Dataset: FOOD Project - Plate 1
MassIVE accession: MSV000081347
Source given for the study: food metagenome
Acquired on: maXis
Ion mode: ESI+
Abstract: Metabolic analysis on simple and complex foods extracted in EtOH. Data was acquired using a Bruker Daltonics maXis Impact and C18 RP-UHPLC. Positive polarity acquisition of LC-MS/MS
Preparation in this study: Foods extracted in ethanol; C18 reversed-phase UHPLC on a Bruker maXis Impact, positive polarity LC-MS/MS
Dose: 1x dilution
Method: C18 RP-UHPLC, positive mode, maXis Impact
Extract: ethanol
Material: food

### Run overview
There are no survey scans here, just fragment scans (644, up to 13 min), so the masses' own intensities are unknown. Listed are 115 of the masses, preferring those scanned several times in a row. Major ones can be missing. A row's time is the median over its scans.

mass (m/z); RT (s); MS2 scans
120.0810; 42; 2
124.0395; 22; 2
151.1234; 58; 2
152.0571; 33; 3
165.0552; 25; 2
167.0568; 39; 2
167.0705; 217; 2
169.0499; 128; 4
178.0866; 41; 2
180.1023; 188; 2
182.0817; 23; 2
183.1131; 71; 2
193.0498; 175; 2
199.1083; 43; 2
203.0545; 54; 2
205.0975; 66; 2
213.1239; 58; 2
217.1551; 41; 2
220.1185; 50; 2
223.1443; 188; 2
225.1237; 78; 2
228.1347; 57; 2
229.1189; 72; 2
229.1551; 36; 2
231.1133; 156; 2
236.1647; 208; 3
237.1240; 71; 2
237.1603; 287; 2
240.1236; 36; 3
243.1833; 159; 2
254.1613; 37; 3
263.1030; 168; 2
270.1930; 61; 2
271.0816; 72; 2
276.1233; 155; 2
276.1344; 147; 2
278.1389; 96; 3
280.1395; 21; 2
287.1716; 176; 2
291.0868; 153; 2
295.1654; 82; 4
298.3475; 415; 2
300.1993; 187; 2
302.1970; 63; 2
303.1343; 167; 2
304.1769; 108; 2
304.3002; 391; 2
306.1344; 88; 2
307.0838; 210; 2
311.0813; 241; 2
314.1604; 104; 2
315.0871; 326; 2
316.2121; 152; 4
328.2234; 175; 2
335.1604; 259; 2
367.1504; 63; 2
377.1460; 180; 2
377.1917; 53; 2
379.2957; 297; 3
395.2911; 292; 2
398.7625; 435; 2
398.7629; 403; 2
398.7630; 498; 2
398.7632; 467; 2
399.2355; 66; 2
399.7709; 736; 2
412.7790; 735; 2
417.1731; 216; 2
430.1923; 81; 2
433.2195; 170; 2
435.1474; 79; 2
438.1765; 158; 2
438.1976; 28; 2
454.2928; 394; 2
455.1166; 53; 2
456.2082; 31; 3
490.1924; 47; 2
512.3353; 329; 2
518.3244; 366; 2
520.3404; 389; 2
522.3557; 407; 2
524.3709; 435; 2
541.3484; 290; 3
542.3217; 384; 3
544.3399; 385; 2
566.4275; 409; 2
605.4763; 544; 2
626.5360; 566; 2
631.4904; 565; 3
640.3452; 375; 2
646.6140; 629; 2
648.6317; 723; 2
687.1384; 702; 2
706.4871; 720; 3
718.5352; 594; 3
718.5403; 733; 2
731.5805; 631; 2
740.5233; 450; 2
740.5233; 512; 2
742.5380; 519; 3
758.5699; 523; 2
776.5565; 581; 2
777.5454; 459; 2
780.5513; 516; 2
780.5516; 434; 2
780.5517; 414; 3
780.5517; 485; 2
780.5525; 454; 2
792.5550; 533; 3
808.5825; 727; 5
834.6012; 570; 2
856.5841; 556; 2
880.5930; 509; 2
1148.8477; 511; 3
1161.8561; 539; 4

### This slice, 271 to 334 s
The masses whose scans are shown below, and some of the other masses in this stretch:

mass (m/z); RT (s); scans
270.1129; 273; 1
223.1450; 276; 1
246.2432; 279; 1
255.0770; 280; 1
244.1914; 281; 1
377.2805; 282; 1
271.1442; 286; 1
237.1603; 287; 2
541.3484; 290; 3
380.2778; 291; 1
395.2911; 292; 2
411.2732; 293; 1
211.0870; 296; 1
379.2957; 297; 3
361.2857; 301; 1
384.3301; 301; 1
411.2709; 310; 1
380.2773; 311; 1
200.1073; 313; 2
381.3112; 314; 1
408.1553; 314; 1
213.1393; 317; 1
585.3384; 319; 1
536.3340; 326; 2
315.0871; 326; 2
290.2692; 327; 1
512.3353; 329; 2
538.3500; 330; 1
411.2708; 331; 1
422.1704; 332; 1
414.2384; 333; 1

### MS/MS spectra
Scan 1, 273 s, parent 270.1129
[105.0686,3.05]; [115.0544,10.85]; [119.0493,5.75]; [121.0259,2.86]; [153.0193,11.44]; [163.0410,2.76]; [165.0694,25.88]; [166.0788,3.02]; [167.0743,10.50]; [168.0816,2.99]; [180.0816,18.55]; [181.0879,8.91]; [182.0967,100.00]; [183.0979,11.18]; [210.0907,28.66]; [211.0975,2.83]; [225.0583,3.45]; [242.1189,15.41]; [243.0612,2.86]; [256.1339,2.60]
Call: Likely formula C16H15NO3 ([M+H]+, ion C16H16NO3+).
Peak formulas, by exact mass:
  242.1189 C15H16NO2+
  210.0907 C14H12NO+
  182.0967 C13H12N+
  180.0816 C13H10N+
  165.0694 C13H9+
  119.0493 C8H7O+
  115.0544 C9H7+

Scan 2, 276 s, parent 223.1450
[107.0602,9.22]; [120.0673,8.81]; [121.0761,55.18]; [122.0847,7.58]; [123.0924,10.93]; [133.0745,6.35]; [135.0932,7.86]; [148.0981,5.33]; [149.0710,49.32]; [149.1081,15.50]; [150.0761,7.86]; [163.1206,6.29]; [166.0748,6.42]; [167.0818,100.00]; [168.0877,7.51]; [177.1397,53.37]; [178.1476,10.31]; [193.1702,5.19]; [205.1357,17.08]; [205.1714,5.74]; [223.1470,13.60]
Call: Composition C12H19N2O2+; not identified further.
Peak formulas, by exact mass:
  223.1470 C12H19N2O2+ precursor
  178.1476 C11H18N2+•
  177.1397 C11H17N2+
  167.0818 C8H11N2O2+
  149.1081 C9H13N2+
  149.0710 C8H9N2O+
  123.0924 C7H11N2+
  121.0761 C7H9N2+
  107.0602 C6H7N2+

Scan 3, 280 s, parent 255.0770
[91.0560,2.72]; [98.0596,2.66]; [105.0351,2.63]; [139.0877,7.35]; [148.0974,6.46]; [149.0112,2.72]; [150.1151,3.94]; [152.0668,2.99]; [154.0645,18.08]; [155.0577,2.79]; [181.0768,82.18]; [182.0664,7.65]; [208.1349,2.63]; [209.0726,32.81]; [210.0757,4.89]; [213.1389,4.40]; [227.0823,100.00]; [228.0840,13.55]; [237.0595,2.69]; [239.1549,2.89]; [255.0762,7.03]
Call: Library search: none. No formula scored well. Neutral losses: CO to 227.0823, CH2O2 to 209.0726, C2H2O3 to 181.0768.

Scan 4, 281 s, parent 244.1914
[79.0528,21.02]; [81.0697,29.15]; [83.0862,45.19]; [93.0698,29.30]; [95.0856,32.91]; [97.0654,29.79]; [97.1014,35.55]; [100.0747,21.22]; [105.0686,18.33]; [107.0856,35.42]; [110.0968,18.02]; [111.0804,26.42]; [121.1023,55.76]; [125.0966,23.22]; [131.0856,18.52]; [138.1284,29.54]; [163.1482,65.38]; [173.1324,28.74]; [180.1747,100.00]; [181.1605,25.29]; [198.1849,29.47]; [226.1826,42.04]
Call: Likely formula C13H25NO3 ([M+H]+, ion C13H26NO3+). Likely class: Fatty Acyls.
Ranked candidates for C13H25NO3 [M+H]+:
  0.14 13-amino-13-oxotridecanoic acid, NC(=O)CCCCCCCCCCCC(=O)O (in silico)
  0.86 not listed
Peak formulas, by exact mass:
  198.1849 C12H24NO+
  180.1747 C12H22N+
  173.1324 C13H17+
  163.1482 C12H19+
  138.1284 C9H16N+
  131.0856 C10H11+
  125.0966 C8H13O+
  121.1023 C9H13+
  111.0804 C7H11O+
  110.0968 C7H12N+
  107.0856 C8H11+
  97.1014 C7H13+
  97.0654 C6H9O+
  95.0856 C7H11+
  93.0698 C7H9+
  83.0862 C6H11+
  81.0697 C6H9+

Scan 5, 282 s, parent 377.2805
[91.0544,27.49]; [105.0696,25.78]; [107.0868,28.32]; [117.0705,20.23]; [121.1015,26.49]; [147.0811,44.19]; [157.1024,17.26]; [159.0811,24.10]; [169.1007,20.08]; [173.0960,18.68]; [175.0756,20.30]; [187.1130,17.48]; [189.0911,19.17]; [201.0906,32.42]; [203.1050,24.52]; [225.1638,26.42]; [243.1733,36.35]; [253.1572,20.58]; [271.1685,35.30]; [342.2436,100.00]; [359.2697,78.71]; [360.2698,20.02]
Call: Likely formula C22H36N2O3 ([M+H]+, ion C22H37N2O3+).
Peak formulas, by exact mass:
  359.2697 C22H35N2O2+
  342.2436 C22H32NO2+
  243.1733 C17H23O+
  201.0906 C13H13O2+
  189.0911 C12H13O2+
  175.0756 C11H11O2+
  173.0960 C12H13O+
  169.1007 C13H13+
  159.0811 C11H11O+
  147.0811 C10H11O+
  121.1015 C9H13+
  117.0705 C9H9+
  105.0696 C8H9+
  91.0544 C7H7+

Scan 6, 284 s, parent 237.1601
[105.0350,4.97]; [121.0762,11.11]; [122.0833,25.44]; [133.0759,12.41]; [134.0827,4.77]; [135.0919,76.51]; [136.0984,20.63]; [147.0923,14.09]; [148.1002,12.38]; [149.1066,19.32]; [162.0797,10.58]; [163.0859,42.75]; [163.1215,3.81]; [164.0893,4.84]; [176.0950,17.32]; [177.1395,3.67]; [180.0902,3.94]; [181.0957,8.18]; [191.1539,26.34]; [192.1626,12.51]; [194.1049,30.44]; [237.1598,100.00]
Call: Likely formula C13H20N2O2 ([M+H]+, ion C13H21N2O2+). Likely class: Diazines.
Ranked candidates for C13H20N2O2 [M+H]+:
  0.09 2-[4,6-dimethyl-2-(3-methylbutyl)pyrimidin-5-yl]acetic acid, Cc1nc(CCC(C)C)nc(C)c1CC(=O)O
  0.06 Cc1nc(CC(C)C)nc(C)c1C(C)C(=O)O
  0.85 not listed
Peak formulas, by exact mass:
  237.1598 C13H21N2O2+ precursor
  194.1049 C10H14N2O2+•
  192.1626 C12H20N2+•
  191.1539 C12H19N2+
  177.1395 C11H17N2+
  176.0950 C10H12N2O+•
  163.0859 C9H11N2O+
  162.0797 C9H10N2O+•
  149.1066 C9H13N2+
  148.1002 C9H12N2+•
  147.0923 C9H11N2+
  135.0919 C8H11N2+
  133.0759 C8H9N2+
  122.0833 C7H10N2+•
  121.0762 C7H9N2+

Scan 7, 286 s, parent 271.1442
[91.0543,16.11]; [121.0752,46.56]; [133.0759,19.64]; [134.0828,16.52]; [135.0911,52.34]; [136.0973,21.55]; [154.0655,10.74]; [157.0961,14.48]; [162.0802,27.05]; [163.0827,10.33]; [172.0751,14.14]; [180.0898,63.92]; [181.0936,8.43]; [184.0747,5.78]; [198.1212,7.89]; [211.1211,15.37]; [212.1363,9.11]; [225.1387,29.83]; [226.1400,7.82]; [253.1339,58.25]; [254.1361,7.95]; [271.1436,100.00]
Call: Likely formula C16H18N2O2 ([M+H]+, ion C16H19N2O2+).
Peak formulas, by exact mass:
  271.1436 C16H19N2O2+ precursor
  253.1339 C16H17N2O+
  225.1387 C15H17N2+
  180.0898 C9H12N2O2+•
  172.0751 C11H10NO+
  154.0655 C11H8N+
  135.0911 C8H11N2+
  133.0759 C8H9N2+
  121.0752 C7H9N2+
  91.0543 C7H7+

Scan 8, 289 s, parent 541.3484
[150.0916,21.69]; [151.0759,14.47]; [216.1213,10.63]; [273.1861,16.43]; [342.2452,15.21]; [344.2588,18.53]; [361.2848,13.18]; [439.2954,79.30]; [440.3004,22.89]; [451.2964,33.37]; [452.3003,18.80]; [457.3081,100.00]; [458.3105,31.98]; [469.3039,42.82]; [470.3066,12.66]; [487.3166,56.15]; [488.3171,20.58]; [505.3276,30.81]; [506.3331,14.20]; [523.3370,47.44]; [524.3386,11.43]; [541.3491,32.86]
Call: Likely formula C28H48N2O8 ([M+H]+, ion C28H49N2O8+).
Peak formulas, by exact mass:
  541.3491 C28H49N2O8+ precursor
  523.3370 C28H47N2O7+
  505.3276 C28H45N2O6+
  487.3166 C28H43N2O5+
  469.3039 C25H43NO7+•
  457.3081 C27H41N2O4+
  452.3003 C25H42NO6+
  451.2964 C28H39N2O3+
  439.2954 C27H39N2O3+
  361.2848 C22H37N2O2+
  344.2588 C22H34NO2+
  273.1861 C18H25O2+
  151.0759 C9H11O2+
  150.0916 C9H12NO+

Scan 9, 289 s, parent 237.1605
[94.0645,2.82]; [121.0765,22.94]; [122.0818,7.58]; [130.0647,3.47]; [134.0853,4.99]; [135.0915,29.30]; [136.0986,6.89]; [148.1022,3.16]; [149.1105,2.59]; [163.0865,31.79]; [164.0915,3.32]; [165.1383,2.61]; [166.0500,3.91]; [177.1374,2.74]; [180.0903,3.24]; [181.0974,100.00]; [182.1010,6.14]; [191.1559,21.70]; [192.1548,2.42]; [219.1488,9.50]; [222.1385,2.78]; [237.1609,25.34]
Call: Likely formula C13H20N2O2 ([M+H]+, ion C13H21N2O2+). A better scan would help confirm this.
Ranked candidates for C13H20N2O2 [M+H]+:
  0.08 2-[4,6-dimethyl-2-(3-methylbutyl)pyrimidin-5-yl]acetic acid, Cc1nc(CCC(C)C)nc(C)c1CC(=O)O
  0.05 Cc1nc(CC(C)C)nc(C)c1C(C)C(=O)O
  0.87 not listed
Peak formulas, by exact mass:
  237.1609 C13H21N2O2+ precursor
  219.1488 C13H19N2O+
  181.0974 C9H13N2O2+
  163.0865 C9H11N2O+
  135.0915 C8H11N2+
  121.0765 C7H9N2+

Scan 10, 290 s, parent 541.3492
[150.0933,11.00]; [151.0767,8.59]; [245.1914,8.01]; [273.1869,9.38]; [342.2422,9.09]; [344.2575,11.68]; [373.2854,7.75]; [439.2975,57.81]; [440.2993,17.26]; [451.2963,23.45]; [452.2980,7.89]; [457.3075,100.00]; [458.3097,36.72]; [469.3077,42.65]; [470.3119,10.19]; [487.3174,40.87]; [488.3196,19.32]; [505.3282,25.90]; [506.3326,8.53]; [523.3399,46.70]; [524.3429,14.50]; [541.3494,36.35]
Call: Likely formula C28H48N2O8 ([M+H]+, ion C28H49N2O8+).
Peak formulas, by exact mass:
  541.3494 C28H49N2O8+ precursor
  523.3399 C28H47N2O7+
  505.3282 C28H45N2O6+
  487.3174 C28H43N2O5+
  469.3077 C28H41N2O4+
  457.3075 C27H41N2O4+
  451.2963 C28H39N2O3+
  439.2975 C27H39N2O3+
  373.2854 C23H37N2O2+
  344.2575 C22H34NO2+
  245.1914 C17H25O+

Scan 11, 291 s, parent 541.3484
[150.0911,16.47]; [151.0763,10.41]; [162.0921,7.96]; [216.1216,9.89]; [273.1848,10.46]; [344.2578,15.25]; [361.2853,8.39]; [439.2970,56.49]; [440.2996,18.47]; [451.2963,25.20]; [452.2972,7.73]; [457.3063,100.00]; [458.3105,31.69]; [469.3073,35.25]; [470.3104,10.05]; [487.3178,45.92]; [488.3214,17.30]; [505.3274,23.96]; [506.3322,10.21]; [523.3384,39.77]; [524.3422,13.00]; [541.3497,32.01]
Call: Likely formula C28H48N2O8 ([M+H]+, ion C28H49N2O8+).
Peak formulas, by exact mass:
  541.3497 C28H49N2O8+ precursor
  523.3384 C28H47N2O7+
  505.3274 C28H45N2O6+
  487.3178 C28H43N2O5+
  469.3073 C28H41N2O4+
  457.3063 C27H41N2O4+
  451.2963 C28H39N2O3+
  439.2970 C27H39N2O3+
  361.2853 C22H37N2O2+
  344.2578 C22H34NO2+
  273.1848 C18H25O2+
  162.0921 C10H12NO+
  151.0763 C9H11O2+
  150.0911 C9H12NO+

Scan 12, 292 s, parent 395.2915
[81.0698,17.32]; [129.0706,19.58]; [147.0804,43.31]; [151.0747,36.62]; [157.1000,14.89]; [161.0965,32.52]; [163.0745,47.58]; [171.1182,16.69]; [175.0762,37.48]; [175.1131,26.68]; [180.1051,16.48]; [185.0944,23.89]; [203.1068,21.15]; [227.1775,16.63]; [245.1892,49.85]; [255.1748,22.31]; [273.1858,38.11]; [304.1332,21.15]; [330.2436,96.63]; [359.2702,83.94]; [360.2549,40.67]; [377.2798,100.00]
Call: Likely formula C22H38N2O4 ([M+H]+, ion C22H39N2O4+). A better scan would help confirm this.
Peak formulas, by exact mass:
  377.2798 C22H37N2O3+
  360.2549 C22H34NO3+
  359.2702 C22H35N2O2+
  330.2436 C21H32NO2+
  245.1892 C17H25O+
  203.1068 C13H15O2+
  175.0762 C11H11O2+
  161.0965 C11H13O+
  151.0747 C9H11O2+
  147.0804 C10H11O+
  129.0706 C10H9+
  81.0698 C6H9+

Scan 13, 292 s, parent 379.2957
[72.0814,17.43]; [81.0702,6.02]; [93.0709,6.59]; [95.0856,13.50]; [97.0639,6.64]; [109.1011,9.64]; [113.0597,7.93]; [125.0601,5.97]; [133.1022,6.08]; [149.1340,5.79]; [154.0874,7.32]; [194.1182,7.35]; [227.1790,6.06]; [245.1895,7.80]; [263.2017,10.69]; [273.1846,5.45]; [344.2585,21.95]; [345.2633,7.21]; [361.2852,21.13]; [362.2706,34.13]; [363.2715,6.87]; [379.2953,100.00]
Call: Likely formula C22H38N2O3 ([M+H]+, ion C22H39N2O3+).
Peak formulas, by exact mass:
  379.2953 C22H39N2O3+ precursor
  362.2706 C22H36NO3+
  361.2852 C22H37N2O2+
  344.2585 C22H34NO2+
  263.2017 C17H27O2+
  245.1895 C17H25O+
  194.1182 C11H16NO2+
  154.0874 C8H12NO2+
  133.1022 C10H13+
  125.0601 C7H9O2+
  113.0597 C6H9O2+
  109.1011 C8H13+
  95.0856 C7H11+
  93.0709 C7H9+
  81.0702 C6H9+
  72.0814 C4H10N+

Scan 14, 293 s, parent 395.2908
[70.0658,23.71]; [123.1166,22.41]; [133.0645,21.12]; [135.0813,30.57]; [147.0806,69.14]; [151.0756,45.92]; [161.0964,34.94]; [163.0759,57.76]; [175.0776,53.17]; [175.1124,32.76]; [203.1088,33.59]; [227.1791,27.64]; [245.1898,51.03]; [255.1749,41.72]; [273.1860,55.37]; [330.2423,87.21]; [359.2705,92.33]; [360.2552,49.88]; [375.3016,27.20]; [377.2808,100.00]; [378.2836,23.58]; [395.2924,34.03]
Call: Likely formula C22H38N2O4 ([M+H]+, ion C22H39N2O4+).
Peak formulas, by exact mass:
  395.2924 C22H39N2O4+ precursor
  377.2808 C22H37N2O3+
  360.2552 C22H34NO3+
  359.2705 C22H35N2O2+
  330.2423 C21H32NO2+
  245.1898 C17H25O+
  175.1124 C12H15O+
  163.0759 C10H11O2+
  161.0964 C11H13O+
  151.0756 C9H11O2+
  147.0806 C10H11O+
  135.0813 C9H11O+
  133.0645 C9H9O+
  123.1166 C9H15+
  70.0658 C4H8N+

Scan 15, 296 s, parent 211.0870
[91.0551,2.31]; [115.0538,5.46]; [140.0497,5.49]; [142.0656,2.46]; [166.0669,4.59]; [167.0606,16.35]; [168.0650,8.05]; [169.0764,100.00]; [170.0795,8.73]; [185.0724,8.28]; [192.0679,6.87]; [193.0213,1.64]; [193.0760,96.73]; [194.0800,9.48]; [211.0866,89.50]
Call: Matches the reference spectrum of 1-acetyl beta carboline. Formula C13H10N2O, ion [M+H]+, structure CC(=O)c1nccc2c1[nH]c1ccccc12. A positional isomer or stereoisomer could give the same spectrum.
Peak formulas, by exact mass:
  211.0866 C13H11N2O+ precursor
  193.0760 C13H9N2+
  169.0764 C11H9N2+
  167.0606 C11H7N2+

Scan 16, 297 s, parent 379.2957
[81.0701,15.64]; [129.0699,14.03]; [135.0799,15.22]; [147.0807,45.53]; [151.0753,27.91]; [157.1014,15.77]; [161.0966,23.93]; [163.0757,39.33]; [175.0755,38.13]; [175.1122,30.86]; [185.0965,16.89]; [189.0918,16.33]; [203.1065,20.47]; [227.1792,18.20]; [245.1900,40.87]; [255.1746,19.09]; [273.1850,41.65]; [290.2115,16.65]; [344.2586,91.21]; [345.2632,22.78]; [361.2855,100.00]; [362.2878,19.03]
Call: Likely formula C22H38N2O3 ([M+H]+, ion C22H39N2O3+).
Peak formulas, by exact mass:
  361.2855 C22H37N2O2+
  344.2586 C22H34NO2+
  290.2115 C18H28NO2+
  245.1900 C17H25O+
  203.1065 C13H15O2+
  189.0918 C12H13O2+
  185.0965 C13H13O+
  175.1122 C12H15O+
  175.0755 C11H11O2+
  163.0757 C10H11O2+
  161.0966 C11H13O+
  157.1014 C12H13+
  151.0753 C9H11O2+
  147.0807 C10H11O+
  135.0799 C9H11O+
  129.0699 C10H9+
  81.0701 C6H9+

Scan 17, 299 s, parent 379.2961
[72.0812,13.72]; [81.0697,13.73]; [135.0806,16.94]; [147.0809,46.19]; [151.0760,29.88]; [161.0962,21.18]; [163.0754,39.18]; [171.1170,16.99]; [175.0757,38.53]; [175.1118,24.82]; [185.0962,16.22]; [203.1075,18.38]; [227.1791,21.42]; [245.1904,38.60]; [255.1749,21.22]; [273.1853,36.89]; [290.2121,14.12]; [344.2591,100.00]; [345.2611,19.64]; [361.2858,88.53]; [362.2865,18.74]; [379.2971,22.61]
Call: Best ion formula, uncertain: C22H39N2O3+.
Peak formulas, by exact mass:
  379.2971 C22H39N2O3+ precursor
  361.2858 C22H37N2O2+
  344.2591 C22H34NO2+
  290.2121 C18H28NO2+
  245.1904 C17H25O+
  203.1075 C13H15O2+
  185.0962 C13H13O+
  175.1118 C12H15O+
  175.0757 C11H11O2+
  171.1170 C13H15+
  163.0754 C10H11O2+
  161.0962 C11H13O+
  151.0760 C9H11O2+
  147.0809 C10H11O+
  135.0806 C9H11O+
  81.0697 C6H9+
  72.0812 C4H10N+

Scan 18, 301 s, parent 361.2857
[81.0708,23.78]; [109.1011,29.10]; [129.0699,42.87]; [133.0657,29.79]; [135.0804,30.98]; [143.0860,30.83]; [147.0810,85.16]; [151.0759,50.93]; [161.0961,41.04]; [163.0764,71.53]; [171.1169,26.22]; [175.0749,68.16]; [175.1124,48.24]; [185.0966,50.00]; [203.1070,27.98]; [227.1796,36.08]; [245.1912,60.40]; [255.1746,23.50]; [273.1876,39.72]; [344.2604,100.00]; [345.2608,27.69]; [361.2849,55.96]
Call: Comes out with scan 13, and together they fit one molecule, C22H38N2O3, as [M+H]+ there and [M+H-H2O]+ here. So this ion is probably C22H37N2O2+.
Peak formulas, by exact mass:
  361.2849 C22H37N2O2+ precursor
  344.2604 C22H34NO2+
  245.1912 C17H25O+
  227.1796 C17H23+
  203.1070 C13H15O2+
  185.0966 C13H13O+
  175.1124 C12H15O+
  175.0749 C11H11O2+
  171.1169 C13H15+
  163.0764 C10H11O2+
  161.0961 C11H13O+
  151.0759 C9H11O2+
  147.0810 C10H11O+
  143.0860 C11H11+
  135.0804 C9H11O+
  133.0657 C9H9O+
  129.0699 C10H9+
  109.1011 C8H13+
  81.0708 C6H9+

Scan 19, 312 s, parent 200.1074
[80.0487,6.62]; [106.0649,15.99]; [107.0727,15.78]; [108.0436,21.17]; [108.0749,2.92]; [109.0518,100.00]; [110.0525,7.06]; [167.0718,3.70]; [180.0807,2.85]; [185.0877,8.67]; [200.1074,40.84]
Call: [M+H]+ of C13H13NO; a weak lead is 3-(4-methylanilino)phenol, Cc1ccc(Nc2cccc(O)c2)cc1 or something close to it. Likely class: Benzene and substituted derivatives.
Peak formulas, by exact mass:
  200.1074 C13H14NO+ precursor
  109.0518 C6H7NO+•
  108.0436 C6H6NO+
  107.0727 C7H9N+•
  106.0649 C7H8N+
  80.0487 C5H6N+

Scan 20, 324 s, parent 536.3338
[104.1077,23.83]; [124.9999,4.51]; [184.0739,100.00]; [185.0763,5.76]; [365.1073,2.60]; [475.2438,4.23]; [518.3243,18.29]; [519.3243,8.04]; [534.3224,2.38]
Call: Likely formula C26H50NO8P ([M+H]+, ion C26H51NO8P+). Likely class: Glycerophospholipids.
Peak formulas, by exact mass:
  518.3243 C26H49NO7P+
  184.0739 C5H15NO4P+
  124.9999 C2H6O4P+
  104.1077 C5H14NO+

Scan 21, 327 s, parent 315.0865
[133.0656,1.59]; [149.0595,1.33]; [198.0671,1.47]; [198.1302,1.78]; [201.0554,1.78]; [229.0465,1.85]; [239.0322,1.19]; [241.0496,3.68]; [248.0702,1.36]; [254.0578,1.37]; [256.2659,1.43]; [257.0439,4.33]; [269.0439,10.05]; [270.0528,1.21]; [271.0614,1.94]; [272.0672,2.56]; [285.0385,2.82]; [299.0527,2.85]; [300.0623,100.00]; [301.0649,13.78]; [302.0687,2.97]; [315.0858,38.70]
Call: Likely Jaranol, COc1cc(O)c2c(=O)c(OC)c(-c3ccc(O)cc3)oc2c1 or a close isomer (C17H14O6, [M+H]+). Likely class: Flavonoids.
Ranked candidates for C17H14O6 [M+H]+:
  0.18 Jaranol, COc1cc(O)c2c(=O)c(OC)c(-c3ccc(O)cc3)oc2c1
  0.04 7,4'-Dihydroxy-3,6-dimethoxyflavone, COc1cc2c(=O)c(OC)c(-c3ccc(O)cc3)oc2cc1O
  0.04 Ermanin, COc1ccc(-c2oc3cc(O)cc(O)c3c(=O)c2OC)cc1
  0.04 COc1cc2oc(-c3ccc(O)cc3)c(OC)c(=O)c2cc1O (in silico)
  0.70 not listed
Peak formulas, by exact mass:
  315.0858 C17H15O6+ precursor
  300.0623 C16H12O6+•
  269.0439 C15H9O5+
  257.0439 C14H9O5+

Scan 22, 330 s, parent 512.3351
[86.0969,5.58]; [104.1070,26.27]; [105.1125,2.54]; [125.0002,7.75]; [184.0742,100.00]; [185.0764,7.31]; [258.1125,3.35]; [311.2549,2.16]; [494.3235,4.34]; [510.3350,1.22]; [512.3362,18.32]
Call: A weak lead: LPC 16:0;O, C24H50NO8P, [M+H]+.
Peak formulas, by exact mass:
  512.3362 C24H51NO8P+ precursor
  494.3235 C24H49NO7P+
  184.0742 C5H15NO4P+
  125.0002 C2H6O4P+
  104.1070 C5H14NO+
  86.0969 C5H12N+

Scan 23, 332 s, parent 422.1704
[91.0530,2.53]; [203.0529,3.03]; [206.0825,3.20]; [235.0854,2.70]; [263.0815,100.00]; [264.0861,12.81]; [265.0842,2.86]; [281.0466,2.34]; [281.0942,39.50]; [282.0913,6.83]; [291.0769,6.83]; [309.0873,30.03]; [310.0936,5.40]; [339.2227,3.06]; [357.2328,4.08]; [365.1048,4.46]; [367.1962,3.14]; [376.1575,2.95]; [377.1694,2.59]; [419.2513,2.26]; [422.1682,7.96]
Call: Likely formula C23H23N3O5 ([M+H]+, ion C23H24N3O5+).
Ranked candidates for C23H23N3O5 [M+H]+:
  0.11 CC(C)CC(NC(=O)c1cc2c([nH]c3ccccc32)c(-c2ccc(CO)o2)n1)C(=O)O (in silico)
  0.08 CCC(C)C(NC(=O)c1cc2c([nH]c3ccccc32)c(-c2ccc(CO)o2)n1)C(=O)O (in silico)
  0.81 not listed
Peak formulas, by exact mass:
  422.1682 C23H24N3O5+ precursor
  309.0873 C17H13N2O4+
  291.0769 C17H11N2O3+
  282.0913 C20H12NO+
  263.0815 C16H11N2O2+

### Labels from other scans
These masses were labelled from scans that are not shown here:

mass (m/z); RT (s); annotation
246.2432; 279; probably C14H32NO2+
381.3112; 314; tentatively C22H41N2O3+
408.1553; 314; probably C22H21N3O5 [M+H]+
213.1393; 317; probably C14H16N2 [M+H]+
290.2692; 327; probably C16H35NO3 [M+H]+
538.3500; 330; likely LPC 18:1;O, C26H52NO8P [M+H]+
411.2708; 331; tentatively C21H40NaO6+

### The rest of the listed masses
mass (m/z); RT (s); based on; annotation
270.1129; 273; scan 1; probably C16H15NO3 [M+H]+
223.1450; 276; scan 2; C12H19N2O2+
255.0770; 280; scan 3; not assigned
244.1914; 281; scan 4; probably C13H25NO3 [M+H]+
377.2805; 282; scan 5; probably C22H36N2O3 [M+H]+
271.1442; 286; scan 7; probably C16H18N2O2 [M+H]+
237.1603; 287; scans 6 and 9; probably C13H20N2O2 [M+H]+
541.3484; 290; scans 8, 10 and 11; probably C28H48N2O8 [M+H]+
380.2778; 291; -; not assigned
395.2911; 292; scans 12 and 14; probably C22H38N2O4 [M+H]+
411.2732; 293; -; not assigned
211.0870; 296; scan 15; putatively 1-acetyl beta carboline, C13H10N2O [M+H]+
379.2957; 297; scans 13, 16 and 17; probably C22H38N2O3 [M+H]+
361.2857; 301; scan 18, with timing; probably [M+H-H2O]+ of the molecule that gives 379.2957 (C22H38N2O3)
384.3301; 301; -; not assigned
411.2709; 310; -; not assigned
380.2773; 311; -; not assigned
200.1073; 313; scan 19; tentatively 3-(4-methylanilino)phenol or an isomer, C13H13NO [M+H]+
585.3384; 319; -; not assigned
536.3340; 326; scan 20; probably C26H50NO8P [M+H]+
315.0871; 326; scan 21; likely Jaranol or an isomer, C17H14O6 [M+H]+
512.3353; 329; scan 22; tentatively LPC 16:0;O, C24H50NO8P [M+H]+
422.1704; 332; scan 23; probably C23H23N3O5 [M+H]+
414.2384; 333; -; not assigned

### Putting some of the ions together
- At 297 s, 2 masses probably come from one molecule, C22H38N2O3: 379.2957 [M+H]+ and 361.2857 [M+H-H2O]+.